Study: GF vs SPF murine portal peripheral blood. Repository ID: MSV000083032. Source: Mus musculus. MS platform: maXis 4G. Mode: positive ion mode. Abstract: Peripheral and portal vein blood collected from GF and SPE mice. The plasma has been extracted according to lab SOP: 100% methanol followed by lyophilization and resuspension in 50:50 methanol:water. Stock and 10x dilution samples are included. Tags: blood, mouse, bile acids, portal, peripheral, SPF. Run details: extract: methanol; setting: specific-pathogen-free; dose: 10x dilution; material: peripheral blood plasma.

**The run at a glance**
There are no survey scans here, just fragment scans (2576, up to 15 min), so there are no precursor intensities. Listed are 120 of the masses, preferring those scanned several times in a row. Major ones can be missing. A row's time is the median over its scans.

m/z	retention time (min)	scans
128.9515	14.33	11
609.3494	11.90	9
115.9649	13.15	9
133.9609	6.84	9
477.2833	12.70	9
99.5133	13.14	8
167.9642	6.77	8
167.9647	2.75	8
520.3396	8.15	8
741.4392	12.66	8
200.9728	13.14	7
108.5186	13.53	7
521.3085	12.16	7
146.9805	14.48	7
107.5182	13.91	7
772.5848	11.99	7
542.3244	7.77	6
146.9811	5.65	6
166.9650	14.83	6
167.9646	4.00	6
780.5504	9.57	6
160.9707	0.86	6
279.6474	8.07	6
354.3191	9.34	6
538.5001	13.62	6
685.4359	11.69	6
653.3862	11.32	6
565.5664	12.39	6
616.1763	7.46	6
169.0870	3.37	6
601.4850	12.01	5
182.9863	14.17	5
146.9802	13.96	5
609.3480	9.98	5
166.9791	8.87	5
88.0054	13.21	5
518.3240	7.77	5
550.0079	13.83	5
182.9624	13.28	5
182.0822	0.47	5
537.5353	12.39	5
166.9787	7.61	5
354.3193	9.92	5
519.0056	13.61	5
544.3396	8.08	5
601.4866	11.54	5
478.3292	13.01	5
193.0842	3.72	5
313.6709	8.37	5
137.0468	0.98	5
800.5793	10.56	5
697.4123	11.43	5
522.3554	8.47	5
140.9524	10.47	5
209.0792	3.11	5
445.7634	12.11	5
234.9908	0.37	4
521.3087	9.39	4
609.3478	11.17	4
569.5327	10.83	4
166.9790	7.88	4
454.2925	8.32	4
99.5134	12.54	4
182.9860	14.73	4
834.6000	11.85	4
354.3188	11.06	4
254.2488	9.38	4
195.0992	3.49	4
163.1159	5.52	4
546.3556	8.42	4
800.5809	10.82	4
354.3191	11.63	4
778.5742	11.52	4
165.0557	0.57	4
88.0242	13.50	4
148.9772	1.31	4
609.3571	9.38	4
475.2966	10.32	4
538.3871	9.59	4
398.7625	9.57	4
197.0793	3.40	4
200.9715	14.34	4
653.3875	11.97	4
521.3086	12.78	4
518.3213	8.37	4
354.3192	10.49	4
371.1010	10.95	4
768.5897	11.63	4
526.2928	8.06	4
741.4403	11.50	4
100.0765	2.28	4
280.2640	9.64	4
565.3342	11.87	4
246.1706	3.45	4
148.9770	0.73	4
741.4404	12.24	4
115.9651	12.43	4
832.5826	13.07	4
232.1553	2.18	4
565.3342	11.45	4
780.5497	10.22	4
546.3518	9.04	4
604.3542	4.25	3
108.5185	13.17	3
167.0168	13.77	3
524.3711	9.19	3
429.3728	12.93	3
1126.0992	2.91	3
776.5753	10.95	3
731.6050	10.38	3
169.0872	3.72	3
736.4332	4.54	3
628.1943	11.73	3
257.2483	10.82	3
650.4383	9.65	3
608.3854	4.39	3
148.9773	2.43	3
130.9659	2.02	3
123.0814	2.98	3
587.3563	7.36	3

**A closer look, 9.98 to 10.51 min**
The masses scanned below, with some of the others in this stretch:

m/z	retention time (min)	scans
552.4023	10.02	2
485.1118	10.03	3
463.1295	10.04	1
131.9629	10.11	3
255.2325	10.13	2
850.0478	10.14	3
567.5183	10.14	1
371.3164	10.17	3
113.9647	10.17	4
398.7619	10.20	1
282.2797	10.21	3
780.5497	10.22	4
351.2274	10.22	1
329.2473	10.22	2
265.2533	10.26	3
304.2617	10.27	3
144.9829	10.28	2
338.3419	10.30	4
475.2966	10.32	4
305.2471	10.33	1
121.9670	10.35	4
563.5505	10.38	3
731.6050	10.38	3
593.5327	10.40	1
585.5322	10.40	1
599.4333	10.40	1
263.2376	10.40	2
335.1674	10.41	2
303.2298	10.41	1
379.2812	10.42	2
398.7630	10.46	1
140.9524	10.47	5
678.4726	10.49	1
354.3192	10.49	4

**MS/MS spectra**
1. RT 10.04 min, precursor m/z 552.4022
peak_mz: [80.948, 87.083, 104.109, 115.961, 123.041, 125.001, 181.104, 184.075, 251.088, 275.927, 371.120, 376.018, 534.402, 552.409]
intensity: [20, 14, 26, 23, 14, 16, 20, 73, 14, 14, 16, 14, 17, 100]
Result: lysophosphatidylcholine; LPC 20:0; C28H58NO7P; [M+H]+.
Peak formulas, by exact mass: 552.409 precursor | 184.075 C5H15NO4P+ | 125.001 C2H6O4P+

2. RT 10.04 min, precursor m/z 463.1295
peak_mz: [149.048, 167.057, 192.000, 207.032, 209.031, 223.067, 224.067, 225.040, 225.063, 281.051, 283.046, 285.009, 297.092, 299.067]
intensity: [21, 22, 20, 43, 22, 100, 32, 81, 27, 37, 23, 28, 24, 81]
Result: Reads as siloxane background ion.

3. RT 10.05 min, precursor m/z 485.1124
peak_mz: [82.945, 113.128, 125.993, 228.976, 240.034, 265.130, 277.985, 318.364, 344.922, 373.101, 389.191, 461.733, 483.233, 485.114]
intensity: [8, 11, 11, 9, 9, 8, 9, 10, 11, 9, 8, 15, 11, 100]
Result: Ion formula probably C23H21F3N2NaO3S+. Another ion of the same compound would help confirm this.

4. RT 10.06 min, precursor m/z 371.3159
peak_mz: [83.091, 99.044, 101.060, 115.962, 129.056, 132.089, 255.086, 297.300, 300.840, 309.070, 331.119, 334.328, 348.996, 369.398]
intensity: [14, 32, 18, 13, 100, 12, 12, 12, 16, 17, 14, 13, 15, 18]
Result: Composition C22H43O4+; not identified further. Some main peaks are unassigned, so the spectrum may be mixed.

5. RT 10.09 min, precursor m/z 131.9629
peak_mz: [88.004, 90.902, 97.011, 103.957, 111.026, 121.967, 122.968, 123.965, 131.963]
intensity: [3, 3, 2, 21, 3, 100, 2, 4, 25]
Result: Reads as inorganic or metal-containing ion.

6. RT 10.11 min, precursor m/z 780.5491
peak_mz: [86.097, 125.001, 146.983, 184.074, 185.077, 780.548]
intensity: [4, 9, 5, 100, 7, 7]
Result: Composition C42H80NNaO8P+; not identified further. Class: Glycerophospholipids. Another ion of the same compound would help confirm this.
Peak formulas, by exact mass: 780.548 precursor | 146.983 C2H5NaO4P+ | 86.097 C5H12N+

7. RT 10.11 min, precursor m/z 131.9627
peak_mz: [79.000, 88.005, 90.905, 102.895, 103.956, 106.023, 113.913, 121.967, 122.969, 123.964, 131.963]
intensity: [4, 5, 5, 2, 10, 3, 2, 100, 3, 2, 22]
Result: Reads as inorganic or metal-containing ion.

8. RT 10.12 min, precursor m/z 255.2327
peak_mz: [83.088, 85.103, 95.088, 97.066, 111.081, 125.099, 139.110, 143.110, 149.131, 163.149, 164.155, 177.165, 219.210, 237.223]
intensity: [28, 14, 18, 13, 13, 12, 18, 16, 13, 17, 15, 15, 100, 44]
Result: Composition C16H31O2+; not identified further.

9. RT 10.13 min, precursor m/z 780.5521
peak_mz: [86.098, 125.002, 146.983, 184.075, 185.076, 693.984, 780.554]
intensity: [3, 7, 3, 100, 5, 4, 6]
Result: Likely formula C44H78NO8P ([M+H]+, ion C44H79NO8P+). Class: Glycerophospholipids. This scan alone may not settle the call.
Peak formulas, by exact mass: 780.554 precursor | 184.075 C5H15NO4P+

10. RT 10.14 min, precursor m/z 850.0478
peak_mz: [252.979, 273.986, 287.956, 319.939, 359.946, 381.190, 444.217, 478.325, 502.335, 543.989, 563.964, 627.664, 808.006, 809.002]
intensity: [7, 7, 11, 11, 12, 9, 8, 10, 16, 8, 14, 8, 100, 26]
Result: Losses from the precursor: C3H6 to 808.006. No confident formula. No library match.

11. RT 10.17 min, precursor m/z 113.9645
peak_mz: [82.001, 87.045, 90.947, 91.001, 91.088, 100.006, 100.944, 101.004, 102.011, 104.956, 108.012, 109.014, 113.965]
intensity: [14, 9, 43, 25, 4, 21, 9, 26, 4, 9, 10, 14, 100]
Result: No confident formula. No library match.

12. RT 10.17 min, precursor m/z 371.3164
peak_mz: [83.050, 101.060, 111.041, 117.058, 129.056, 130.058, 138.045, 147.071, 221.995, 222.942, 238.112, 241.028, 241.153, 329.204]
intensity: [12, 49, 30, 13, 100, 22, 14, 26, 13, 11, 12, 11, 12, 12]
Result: Composition C22H43O4+; not identified further.

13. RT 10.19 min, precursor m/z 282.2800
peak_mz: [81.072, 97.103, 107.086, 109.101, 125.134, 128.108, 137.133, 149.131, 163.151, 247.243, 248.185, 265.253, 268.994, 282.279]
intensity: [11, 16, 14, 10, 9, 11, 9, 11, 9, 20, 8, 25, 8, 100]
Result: Candidate ion formulas, none certain: C18H36NO+ 0.70. Top candidate: [M+H]+ of C18H35NO. If C18H36NO+: fragment formulas: 265.253 C18H33O+, 247.243 C18H31+, 137.133 C10H17+, 128.108 C7H14NO+, 125.134 C9H17+, 107.086 C8H11+, 97.103 C7H13+. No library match.

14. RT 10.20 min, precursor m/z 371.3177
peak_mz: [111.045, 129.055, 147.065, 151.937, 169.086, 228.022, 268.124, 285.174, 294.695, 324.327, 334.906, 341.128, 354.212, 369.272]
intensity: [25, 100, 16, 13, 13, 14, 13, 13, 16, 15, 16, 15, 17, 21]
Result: Composition C22H43O4+; not identified further. This scan alone may not settle the call. Some main peaks are unassigned, so the spectrum may be mixed.

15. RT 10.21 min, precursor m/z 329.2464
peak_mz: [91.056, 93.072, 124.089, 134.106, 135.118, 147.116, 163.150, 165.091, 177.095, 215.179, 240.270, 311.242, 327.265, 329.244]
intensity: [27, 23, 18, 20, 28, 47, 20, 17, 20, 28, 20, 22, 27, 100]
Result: No confident formula. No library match.

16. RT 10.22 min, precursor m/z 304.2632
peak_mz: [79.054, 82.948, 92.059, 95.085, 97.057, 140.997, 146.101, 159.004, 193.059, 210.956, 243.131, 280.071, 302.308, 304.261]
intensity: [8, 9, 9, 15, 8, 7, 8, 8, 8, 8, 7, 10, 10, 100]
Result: Ion formula probably C18H35NNaO+. Another ion of the same compound would help confirm this.

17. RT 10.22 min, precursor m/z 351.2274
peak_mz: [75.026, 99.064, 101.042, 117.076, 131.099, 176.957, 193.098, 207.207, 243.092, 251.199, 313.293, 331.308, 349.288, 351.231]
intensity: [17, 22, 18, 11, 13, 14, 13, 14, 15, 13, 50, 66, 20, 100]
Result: Ion formula probably C22H32NaO2+. Another ion of the same compound would help confirm this. Some main peaks are unassigned, so the spectrum may be mixed.

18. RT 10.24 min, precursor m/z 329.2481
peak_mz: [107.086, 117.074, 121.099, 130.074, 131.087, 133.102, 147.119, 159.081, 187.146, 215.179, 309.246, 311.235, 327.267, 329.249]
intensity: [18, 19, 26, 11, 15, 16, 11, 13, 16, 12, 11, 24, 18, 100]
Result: Composition C22H33O2+; not identified further.

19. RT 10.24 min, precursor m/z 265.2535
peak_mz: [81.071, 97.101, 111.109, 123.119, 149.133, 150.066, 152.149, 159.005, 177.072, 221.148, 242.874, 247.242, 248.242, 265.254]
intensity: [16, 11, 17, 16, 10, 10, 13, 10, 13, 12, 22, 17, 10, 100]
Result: Ion formula probably C18H33O+.

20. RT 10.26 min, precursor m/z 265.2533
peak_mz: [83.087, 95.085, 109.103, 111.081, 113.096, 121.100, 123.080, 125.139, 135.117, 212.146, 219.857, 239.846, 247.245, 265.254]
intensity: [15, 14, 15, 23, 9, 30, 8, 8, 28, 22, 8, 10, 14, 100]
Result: Composition C18H33O+; not identified further.

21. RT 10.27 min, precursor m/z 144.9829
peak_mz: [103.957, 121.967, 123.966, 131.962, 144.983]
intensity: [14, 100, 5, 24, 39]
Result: Ion formula probably C5H2N2NaS+. This spectrum alone may not be enough to confirm it. Some main peaks are unassigned, so the spectrum may be mixed.

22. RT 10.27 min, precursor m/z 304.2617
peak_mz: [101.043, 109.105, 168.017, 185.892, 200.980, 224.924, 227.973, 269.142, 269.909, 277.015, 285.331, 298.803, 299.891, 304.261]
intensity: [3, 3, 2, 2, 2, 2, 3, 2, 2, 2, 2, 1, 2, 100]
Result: Composition C18H35NNaO+; not identified further. Another ion of the same compound would help confirm this.

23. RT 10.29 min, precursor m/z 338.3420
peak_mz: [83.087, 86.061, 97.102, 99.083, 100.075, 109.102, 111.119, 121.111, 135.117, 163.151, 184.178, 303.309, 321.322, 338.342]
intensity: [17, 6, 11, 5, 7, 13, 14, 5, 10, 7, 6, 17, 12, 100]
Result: Likely the lipid FA 22:1 amide (C22H43NO, [M+H]+).

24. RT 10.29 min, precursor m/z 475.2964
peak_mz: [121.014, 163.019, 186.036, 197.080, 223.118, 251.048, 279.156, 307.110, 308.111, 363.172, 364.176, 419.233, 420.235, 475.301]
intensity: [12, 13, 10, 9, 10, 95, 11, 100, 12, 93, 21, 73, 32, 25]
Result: Ion formula probably C28H44O4P+.

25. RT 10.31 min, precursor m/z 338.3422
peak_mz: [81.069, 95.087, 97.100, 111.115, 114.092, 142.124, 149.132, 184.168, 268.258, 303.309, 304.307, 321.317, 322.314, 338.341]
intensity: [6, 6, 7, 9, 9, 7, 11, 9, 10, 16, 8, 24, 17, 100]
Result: Losses from the precursor: NH3 to 321.317. No confident formula. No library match.

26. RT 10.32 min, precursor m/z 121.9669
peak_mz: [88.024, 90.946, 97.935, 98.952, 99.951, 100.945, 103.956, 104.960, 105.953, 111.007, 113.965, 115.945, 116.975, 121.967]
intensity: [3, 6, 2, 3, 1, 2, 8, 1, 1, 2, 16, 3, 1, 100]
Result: Reads as inorganic or metal-containing ion.

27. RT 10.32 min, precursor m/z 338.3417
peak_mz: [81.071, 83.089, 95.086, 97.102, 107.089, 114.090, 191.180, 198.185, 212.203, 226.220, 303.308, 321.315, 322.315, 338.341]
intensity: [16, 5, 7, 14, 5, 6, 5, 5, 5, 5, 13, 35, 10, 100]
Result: No confident formula. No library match.

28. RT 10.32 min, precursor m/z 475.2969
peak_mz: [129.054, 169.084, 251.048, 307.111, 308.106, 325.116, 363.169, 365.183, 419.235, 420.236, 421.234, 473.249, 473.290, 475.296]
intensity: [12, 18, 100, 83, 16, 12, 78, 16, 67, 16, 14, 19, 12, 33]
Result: Losses from the precursor: C4H8 to 419.235. No confident formula. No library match.

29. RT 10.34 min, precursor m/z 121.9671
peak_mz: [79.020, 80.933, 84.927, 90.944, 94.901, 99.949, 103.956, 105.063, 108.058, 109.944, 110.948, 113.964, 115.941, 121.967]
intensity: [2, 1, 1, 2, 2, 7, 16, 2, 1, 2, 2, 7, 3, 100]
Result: Reads as inorganic or metal-containing ion. This scan alone may not settle the call.

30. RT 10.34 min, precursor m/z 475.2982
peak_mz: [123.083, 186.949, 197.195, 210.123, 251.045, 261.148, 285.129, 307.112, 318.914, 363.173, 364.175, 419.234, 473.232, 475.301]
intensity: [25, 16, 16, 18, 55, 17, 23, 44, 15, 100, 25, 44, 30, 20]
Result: Ion formula probably C28H44O4P+.

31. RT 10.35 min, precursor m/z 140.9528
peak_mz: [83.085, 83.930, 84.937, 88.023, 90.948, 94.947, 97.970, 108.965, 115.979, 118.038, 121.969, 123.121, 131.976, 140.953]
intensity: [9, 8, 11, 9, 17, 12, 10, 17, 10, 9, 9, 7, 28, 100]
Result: Reads as inorganic or metal-containing ion.

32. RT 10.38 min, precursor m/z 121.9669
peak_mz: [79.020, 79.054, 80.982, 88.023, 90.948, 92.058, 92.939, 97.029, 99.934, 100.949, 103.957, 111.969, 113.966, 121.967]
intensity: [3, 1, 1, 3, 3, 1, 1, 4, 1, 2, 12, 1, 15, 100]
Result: Reads as inorganic or metal-containing ion.

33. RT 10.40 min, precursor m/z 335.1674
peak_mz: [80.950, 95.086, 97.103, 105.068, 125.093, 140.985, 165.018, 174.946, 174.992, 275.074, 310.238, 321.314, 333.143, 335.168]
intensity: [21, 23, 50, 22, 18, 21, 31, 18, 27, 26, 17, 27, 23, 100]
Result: No confident formula. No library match.

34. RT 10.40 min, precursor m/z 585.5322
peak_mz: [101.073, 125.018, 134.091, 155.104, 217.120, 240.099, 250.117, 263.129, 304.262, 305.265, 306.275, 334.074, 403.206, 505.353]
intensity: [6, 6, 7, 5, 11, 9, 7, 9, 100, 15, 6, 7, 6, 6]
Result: Ion formula probably C36H70N2NaO2+. Another ion of the same compound would help confirm this.
Peak formulas, by exact mass: 304.262 C18H35NNaO+ | 217.120 C12H18NaO2+

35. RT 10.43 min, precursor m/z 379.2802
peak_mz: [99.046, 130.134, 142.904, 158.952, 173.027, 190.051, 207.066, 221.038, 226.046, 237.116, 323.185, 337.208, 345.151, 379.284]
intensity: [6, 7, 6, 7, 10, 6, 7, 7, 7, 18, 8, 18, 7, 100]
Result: Ion formula probably C21H40NaO4+. Another ion of the same compound would help confirm this.

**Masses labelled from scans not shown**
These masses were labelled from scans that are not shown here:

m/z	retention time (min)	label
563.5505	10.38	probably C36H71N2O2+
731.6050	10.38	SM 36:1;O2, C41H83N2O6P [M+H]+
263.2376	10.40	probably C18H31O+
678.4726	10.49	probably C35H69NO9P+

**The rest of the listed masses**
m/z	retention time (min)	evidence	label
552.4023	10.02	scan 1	LPC 20:0, C28H58NO7P [M+H]+
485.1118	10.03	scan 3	tentatively C23H21F3N2NaO3S+
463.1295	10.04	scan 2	probably a siloxane background ion
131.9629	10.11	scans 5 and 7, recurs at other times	probably an inorganic or metal-containing ion (perhaps background, or a peak's tail)
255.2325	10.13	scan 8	probably C16H31O2+
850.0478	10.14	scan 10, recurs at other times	no label (perhaps background, or a peak's tail)
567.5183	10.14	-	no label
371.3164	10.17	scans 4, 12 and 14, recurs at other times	probably C22H43O4+ (the spectrum may be mixed) (perhaps background, or a peak's tail)
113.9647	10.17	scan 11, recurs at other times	no label (perhaps background, or a peak's tail)
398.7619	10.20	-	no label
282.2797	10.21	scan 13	no label
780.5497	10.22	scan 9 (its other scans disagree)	probably C44H78NO8P [M+H]+
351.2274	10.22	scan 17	tentatively C22H32NaO2+ (the spectrum may be mixed)
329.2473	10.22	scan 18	probably C22H33O2+
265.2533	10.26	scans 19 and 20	tentatively C18H33O+
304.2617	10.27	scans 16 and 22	tentatively C18H35NNaO+
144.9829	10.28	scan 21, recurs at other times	tentatively C5H2N2NaS+ (the spectrum may be mixed) (perhaps background, or a peak's tail)
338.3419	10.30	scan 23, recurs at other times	likely FA 22:1 amide, C22H43NO [M+H]+, usually a lab contaminant (perhaps background, or a peak's tail)
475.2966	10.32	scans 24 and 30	tentatively C28H44O4P+
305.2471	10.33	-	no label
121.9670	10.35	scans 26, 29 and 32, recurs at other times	probably an inorganic or metal-containing ion (perhaps background, or a peak's tail)
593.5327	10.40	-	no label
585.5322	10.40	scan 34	tentatively C36H70N2NaO2+
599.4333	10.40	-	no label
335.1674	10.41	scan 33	no label
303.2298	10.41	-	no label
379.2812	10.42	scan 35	tentatively C21H40NaO4+
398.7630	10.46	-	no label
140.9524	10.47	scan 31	probably an inorganic or metal-containing ion
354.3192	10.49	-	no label